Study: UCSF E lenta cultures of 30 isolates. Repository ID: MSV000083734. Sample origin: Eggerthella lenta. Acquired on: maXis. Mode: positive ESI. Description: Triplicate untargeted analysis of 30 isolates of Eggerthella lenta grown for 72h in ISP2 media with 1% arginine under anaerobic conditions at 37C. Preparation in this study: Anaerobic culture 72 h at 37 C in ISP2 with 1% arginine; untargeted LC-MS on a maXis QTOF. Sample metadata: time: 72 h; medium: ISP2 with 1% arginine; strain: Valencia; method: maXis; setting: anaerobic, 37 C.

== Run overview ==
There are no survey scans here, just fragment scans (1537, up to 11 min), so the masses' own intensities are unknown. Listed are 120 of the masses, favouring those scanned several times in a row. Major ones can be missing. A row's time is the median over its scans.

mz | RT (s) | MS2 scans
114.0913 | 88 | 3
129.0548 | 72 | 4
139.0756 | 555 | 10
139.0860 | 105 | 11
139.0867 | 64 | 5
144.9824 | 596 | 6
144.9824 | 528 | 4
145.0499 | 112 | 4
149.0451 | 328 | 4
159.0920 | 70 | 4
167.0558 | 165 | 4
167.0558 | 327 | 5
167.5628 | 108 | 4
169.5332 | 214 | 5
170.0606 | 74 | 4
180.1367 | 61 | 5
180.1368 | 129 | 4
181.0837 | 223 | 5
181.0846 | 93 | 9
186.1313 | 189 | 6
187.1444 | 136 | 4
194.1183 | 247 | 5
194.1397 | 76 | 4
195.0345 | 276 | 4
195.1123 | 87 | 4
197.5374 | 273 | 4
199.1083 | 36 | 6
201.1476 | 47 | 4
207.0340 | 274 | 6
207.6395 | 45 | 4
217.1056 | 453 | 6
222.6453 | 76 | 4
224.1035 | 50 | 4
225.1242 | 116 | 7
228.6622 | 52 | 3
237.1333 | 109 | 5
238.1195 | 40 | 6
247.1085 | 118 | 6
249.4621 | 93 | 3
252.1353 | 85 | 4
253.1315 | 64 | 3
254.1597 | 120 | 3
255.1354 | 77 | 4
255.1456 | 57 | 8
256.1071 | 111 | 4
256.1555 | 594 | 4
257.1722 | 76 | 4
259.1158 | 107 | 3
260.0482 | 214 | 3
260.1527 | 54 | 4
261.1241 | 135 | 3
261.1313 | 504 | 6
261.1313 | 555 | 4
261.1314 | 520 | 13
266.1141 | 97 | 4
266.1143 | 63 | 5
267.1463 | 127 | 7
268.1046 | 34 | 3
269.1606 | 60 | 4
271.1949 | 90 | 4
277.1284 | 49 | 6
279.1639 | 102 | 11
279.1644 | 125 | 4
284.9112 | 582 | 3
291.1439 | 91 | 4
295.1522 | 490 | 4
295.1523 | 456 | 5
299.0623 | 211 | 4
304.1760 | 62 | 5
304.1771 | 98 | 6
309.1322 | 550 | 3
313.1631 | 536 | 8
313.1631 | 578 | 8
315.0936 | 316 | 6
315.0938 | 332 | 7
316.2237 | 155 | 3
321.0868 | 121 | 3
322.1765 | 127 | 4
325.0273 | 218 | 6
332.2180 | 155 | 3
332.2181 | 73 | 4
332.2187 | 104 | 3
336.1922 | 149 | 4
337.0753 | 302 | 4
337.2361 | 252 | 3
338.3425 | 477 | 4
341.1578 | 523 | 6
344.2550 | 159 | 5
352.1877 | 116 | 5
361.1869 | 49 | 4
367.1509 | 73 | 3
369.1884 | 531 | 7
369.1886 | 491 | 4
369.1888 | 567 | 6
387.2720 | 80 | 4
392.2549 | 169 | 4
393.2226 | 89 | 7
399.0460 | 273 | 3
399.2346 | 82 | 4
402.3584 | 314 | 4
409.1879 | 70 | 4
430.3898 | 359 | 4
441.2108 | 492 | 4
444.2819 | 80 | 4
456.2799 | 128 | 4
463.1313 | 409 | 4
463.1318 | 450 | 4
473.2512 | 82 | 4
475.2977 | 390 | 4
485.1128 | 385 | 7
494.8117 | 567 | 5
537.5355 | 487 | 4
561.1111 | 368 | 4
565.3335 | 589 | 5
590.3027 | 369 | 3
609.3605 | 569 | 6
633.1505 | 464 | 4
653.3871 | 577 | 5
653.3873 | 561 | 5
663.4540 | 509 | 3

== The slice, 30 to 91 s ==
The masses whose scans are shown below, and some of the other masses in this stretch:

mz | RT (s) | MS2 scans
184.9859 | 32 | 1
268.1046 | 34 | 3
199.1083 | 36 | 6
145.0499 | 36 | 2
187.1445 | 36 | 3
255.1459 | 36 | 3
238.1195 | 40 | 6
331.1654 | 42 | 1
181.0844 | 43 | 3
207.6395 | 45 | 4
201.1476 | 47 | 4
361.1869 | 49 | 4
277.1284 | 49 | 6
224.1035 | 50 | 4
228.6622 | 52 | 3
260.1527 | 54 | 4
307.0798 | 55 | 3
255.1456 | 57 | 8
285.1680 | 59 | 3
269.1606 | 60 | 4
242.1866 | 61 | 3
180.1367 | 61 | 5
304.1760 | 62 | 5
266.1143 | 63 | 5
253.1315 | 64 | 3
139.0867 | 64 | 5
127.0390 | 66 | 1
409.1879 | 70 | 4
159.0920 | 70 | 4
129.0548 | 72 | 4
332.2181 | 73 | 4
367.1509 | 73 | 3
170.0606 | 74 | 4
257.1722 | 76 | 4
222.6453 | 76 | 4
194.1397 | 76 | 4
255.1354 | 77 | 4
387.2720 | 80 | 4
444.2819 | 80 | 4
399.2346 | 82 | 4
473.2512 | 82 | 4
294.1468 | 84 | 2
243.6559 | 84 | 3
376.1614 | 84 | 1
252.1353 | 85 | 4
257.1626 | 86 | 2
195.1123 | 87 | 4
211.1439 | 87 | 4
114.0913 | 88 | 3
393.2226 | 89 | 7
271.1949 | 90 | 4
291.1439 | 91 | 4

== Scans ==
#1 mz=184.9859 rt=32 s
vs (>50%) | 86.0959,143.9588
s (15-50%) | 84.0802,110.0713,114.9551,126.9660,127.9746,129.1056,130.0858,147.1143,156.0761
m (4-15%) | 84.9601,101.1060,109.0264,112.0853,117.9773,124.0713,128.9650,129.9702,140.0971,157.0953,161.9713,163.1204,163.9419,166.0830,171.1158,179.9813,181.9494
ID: Reads as inorganic or metal-containing ion. A better scan would help confirm this. Confidence 0.78.

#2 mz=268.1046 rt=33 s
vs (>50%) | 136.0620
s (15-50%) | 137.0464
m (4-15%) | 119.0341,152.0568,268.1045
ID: [M+H]+ of C10H13N5O4, probably Adenosine, Nc1ncnc2c1ncn2C1OC(CO)C(O)C1O. Confidence 0.83.
Peak assignments: 119.0341 C4H7O4+; 136.0620 C5H6N5+ protonated adenine; 137.0464 C5H5N4O+; 152.0568 C5H6N5O+; 268.1045 precursor
Candidates for C10H13N5O4 [M+H]+, with the chance of each: Adenosine, Nc1ncnc2c1ncn2C1OC(CO)C(O)C1O, p=0.83; something else, p=0.17

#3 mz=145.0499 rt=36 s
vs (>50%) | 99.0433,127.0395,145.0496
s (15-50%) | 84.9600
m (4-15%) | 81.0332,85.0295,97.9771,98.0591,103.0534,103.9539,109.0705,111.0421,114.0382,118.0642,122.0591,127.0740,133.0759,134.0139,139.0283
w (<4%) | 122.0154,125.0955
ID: The ion is C6H9O4+. A better scan would help confirm this. Confidence 0.98.
Peak assignments: 81.0332 C5H5O+; 85.0295 C4H5O2+; 99.0433 C5H7O2+; 127.0395 C6H7O3+; 145.0496 precursor

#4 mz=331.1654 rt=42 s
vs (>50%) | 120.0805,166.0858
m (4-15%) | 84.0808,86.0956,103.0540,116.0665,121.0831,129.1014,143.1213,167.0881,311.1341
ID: Tentatively Phenylalanine, NC(Cc1ccccc1)C(=O)O (C9H11NO2, [2M+H]+). This ion alone may not settle the call. Confidence 0.65.
Peak assignments: 84.0808 C5H10N+; 86.0956 C5H12N+; 103.0540 C8H7+; 120.0805 C8H10N+; 166.0858 C9H12NO2+

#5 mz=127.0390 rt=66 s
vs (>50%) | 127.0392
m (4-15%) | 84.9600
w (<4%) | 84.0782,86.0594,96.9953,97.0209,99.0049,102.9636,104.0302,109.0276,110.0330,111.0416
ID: Losses from the precursor: H2O to 109.0276.

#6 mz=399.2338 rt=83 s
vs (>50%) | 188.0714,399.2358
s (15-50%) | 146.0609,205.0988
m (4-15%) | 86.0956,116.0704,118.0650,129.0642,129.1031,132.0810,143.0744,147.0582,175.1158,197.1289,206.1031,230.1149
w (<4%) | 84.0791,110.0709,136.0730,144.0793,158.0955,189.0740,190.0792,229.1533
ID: [M+H]+ of C17H30N6O5; a weak lead is Pyroglutamylisoleucylarginine, CCC(C)C(NC(=O)C1CCC(=O)N1)C(=O)NC(CCCN=C(N)N)C(=O)O or something close to it. Confidence 0.65.
Peak assignments: 86.0956 C5H12N+; 110.0709 C5H8N3+; 116.0704 C5H10NO2+; 118.0650 C8H8N+; 129.1031 C6H13N2O+; 132.0810 C9H10N+; 146.0609 C9H8NO+; 188.0714 C11H10NO2+; 197.1289 C10H17N2O2+; 205.0988 C11H13N2O2+; 230.1149 C9H16N3O4+; 399.2358 precursor

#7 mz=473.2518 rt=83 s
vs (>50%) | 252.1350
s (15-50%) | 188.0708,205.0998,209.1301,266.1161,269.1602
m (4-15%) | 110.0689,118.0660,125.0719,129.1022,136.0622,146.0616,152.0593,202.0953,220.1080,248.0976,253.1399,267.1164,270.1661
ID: Tentative composition C23H33N6O5+. Confidence 0.58.
Peak assignments: 118.0660 C8H8N+; 125.0719 C6H9N2O+; 129.1022 C6H13N2O+; 136.0622 C5H6N5+; 188.0708 C11H10NO2+; 209.1301 C11H17N2O2+; 220.1080 C11H14N3O2+; 252.1350 C12H18N3O3+; 269.1602 C12H21N4O3+

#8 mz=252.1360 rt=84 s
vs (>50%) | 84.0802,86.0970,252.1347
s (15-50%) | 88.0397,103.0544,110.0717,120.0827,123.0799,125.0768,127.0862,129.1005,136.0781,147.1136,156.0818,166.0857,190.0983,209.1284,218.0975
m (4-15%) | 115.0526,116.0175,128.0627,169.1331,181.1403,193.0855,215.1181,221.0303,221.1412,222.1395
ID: Small ions: 156.0818 C11H10N+, 103.0544 C8H7+, 88.0397 C3H6NO2+, 86.0970 C5H12N+, 84.0802 C5H10N+. Often a marker: 86.0970 (leucine or isoleucine immonium), 84.0802 (lysine or pipecolate immonium); isomers are possible.

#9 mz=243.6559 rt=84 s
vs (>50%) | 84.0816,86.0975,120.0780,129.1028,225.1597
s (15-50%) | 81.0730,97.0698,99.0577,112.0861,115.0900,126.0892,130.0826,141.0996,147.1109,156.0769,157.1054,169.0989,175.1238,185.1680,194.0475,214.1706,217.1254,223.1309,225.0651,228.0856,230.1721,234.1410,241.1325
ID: Unassigned.

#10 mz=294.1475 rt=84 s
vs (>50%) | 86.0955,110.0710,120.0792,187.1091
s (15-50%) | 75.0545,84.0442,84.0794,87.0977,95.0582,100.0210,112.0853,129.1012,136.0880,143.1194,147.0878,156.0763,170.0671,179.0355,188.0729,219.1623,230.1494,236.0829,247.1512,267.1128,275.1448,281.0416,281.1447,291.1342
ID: Small ions: 110.0710 C5H8N3+, 84.0442 C4H6NO+, 75.0545 C2H7N2O+. Often a marker: 110.0710 (histidine immonium), 84.0442 (glutamate or glutamine fragment); isomers are possible.

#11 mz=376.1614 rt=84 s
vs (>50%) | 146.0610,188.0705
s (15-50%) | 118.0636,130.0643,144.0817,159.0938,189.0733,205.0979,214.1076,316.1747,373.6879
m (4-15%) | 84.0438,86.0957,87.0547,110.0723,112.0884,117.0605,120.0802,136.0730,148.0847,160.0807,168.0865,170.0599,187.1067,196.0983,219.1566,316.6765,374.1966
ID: Losses from the precursor: C6H10O5 to 214.1076, C6H12O6 to 196.0983. Small ions: 144.0817 C10H10N+, 120.0802 C8H10N+, 87.0547 C3H7N2O+, 86.0957 C5H12N+, 84.0438 C4H6NO+.

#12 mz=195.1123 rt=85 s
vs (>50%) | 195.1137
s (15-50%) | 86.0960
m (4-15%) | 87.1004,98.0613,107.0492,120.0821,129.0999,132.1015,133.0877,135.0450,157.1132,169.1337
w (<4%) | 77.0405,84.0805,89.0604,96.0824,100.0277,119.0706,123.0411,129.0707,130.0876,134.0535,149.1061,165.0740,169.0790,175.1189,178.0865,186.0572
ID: The ion is C10H15N2O2+. A better scan would help confirm this.

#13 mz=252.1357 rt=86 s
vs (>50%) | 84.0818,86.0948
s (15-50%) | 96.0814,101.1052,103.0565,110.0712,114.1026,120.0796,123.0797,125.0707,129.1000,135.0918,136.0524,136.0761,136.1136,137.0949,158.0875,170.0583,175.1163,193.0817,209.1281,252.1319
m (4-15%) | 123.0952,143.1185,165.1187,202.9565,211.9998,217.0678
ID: Tentative composition C12H18N3O3+. This spectrum alone may not be enough to confirm it.

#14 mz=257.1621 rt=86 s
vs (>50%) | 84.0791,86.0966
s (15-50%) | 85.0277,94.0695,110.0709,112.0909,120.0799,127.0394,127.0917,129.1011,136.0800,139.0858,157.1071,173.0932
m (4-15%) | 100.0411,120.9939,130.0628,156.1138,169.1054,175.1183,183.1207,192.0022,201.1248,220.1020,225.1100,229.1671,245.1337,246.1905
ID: Losses from the precursor: CO to 229.1671. Small ions: 110.0709 C5H8N3+, 86.0966 C5H12N+. Often a marker: 110.0709 (histidine immonium), 86.0966 (leucine or isoleucine immonium); isomers are possible.

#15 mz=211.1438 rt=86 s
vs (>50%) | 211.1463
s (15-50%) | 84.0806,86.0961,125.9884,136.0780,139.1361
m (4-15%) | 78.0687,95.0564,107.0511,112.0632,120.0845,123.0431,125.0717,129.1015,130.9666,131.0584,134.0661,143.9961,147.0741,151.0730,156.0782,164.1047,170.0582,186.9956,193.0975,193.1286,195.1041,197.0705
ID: Small ions: 125.0717 C6H9N2O+, 86.0961 C5H12N+, 84.0806 C5H10N+. Often a marker: 86.0961 (leucine or isoleucine immonium), 84.0806 (lysine or pipecolate immonium); isomers are possible.

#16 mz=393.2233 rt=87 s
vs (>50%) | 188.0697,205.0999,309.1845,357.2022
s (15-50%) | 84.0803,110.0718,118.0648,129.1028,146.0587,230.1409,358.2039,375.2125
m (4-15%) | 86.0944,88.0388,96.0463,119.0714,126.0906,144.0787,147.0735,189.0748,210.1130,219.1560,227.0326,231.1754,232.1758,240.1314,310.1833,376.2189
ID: Tentative composition C17H33N2O8+. A better scan would help confirm this.

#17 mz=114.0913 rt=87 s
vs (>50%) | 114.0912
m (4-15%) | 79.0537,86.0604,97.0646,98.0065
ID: Ion C6H12NO+, likely [M+H]+ of C6H11NO; structure open. Confidence 0.89.
Peak assignments: 79.0537 C6H7+; 86.0604 C4H8NO+; 97.0646 C6H9O+; 114.0912 precursor

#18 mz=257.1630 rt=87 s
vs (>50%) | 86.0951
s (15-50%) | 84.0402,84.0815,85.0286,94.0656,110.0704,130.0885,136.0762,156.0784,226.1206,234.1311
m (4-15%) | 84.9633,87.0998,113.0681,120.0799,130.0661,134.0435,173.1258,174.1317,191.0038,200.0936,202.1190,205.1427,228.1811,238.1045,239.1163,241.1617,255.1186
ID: Losses from the precursor: CH5N to 226.1206. Small ions: 136.0762 C8H10NO+, 94.0656 C6H8N+, 84.0815 C5H10N+. Often a marker: 136.0762 (tyrosine immonium), 84.0815 (lysine or pipecolate immonium); isomers are possible.

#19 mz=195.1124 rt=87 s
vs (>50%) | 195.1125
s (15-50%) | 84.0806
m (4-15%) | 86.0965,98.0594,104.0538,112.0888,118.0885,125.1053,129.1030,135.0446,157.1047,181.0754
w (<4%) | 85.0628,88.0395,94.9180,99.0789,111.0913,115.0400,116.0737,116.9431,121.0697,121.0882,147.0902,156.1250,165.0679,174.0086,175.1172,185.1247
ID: Tentative composition C10H15N2O2+. A better scan would help confirm this.

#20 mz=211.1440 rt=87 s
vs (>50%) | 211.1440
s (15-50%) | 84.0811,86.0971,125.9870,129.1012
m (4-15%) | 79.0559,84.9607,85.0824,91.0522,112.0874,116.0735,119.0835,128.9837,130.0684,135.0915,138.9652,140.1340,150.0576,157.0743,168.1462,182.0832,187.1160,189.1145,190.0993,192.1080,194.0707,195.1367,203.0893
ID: Tentative composition C11H19N2O2+. A better scan would help confirm this.

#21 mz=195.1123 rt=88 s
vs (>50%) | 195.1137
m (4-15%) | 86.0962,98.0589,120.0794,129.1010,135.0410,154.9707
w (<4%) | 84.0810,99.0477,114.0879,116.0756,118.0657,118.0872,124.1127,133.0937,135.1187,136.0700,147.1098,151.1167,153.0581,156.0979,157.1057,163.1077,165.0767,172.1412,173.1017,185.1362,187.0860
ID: The ion is C10H15N2O2+. A better scan would help confirm this.

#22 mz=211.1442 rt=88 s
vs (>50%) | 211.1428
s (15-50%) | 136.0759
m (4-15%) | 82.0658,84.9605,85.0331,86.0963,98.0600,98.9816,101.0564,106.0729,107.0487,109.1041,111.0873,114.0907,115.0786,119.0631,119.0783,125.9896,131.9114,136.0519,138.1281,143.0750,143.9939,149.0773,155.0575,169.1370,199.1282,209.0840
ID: Small ions: 138.1281 C9H16N+, 86.0963 C5H12N+, 82.0658 C5H8N+. Often a marker: 86.0963 (leucine or isoleucine immonium); isomers are possible.

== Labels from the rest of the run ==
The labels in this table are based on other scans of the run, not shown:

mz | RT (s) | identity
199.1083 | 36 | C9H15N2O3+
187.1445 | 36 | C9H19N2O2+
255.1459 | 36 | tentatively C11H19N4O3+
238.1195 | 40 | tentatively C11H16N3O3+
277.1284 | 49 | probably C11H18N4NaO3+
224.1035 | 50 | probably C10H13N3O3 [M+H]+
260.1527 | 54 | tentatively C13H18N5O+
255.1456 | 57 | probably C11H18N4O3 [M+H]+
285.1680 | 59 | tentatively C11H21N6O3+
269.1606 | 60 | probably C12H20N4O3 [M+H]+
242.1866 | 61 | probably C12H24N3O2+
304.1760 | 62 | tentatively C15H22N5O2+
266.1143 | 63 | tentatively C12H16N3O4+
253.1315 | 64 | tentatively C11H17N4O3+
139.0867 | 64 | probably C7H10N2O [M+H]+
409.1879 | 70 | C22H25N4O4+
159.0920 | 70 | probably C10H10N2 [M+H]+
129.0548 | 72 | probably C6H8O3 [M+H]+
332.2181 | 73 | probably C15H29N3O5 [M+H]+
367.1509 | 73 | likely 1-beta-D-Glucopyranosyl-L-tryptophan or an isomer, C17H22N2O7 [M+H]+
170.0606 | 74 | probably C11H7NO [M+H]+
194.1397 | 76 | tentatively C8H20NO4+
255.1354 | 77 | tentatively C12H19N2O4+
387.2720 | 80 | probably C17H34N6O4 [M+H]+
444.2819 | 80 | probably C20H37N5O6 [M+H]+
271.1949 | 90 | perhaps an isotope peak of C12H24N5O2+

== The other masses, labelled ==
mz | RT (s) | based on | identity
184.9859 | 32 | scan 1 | probably an inorganic or metal-containing ion
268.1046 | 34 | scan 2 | likely Adenosine, C10H13N5O4 [M+H]+
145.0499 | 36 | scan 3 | probably C6H9O4+
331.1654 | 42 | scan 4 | tentatively Phenylalanine, C9H11NO2 [2M+H]+
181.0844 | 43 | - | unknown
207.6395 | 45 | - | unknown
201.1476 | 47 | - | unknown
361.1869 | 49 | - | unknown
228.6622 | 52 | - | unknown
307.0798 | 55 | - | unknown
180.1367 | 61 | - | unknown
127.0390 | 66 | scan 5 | unknown
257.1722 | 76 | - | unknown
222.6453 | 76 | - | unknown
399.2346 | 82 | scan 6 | tentatively Pyroglutamylisoleucylarginine or an isomer, C17H30N6O5 [M+H]+
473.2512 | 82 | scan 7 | tentatively C23H33N6O5+
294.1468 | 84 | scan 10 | unknown
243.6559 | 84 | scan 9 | unknown
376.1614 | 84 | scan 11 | unknown
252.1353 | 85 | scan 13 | tentatively C12H18N3O3+
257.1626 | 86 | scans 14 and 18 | unknown
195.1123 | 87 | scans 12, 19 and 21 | probably C10H15N2O2+
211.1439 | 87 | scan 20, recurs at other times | tentatively C11H19N2O2+ (perhaps background, or a peak's tail)
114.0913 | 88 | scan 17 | probably C6H11NO [M+H]+
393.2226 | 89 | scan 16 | tentatively C17H33N2O8+
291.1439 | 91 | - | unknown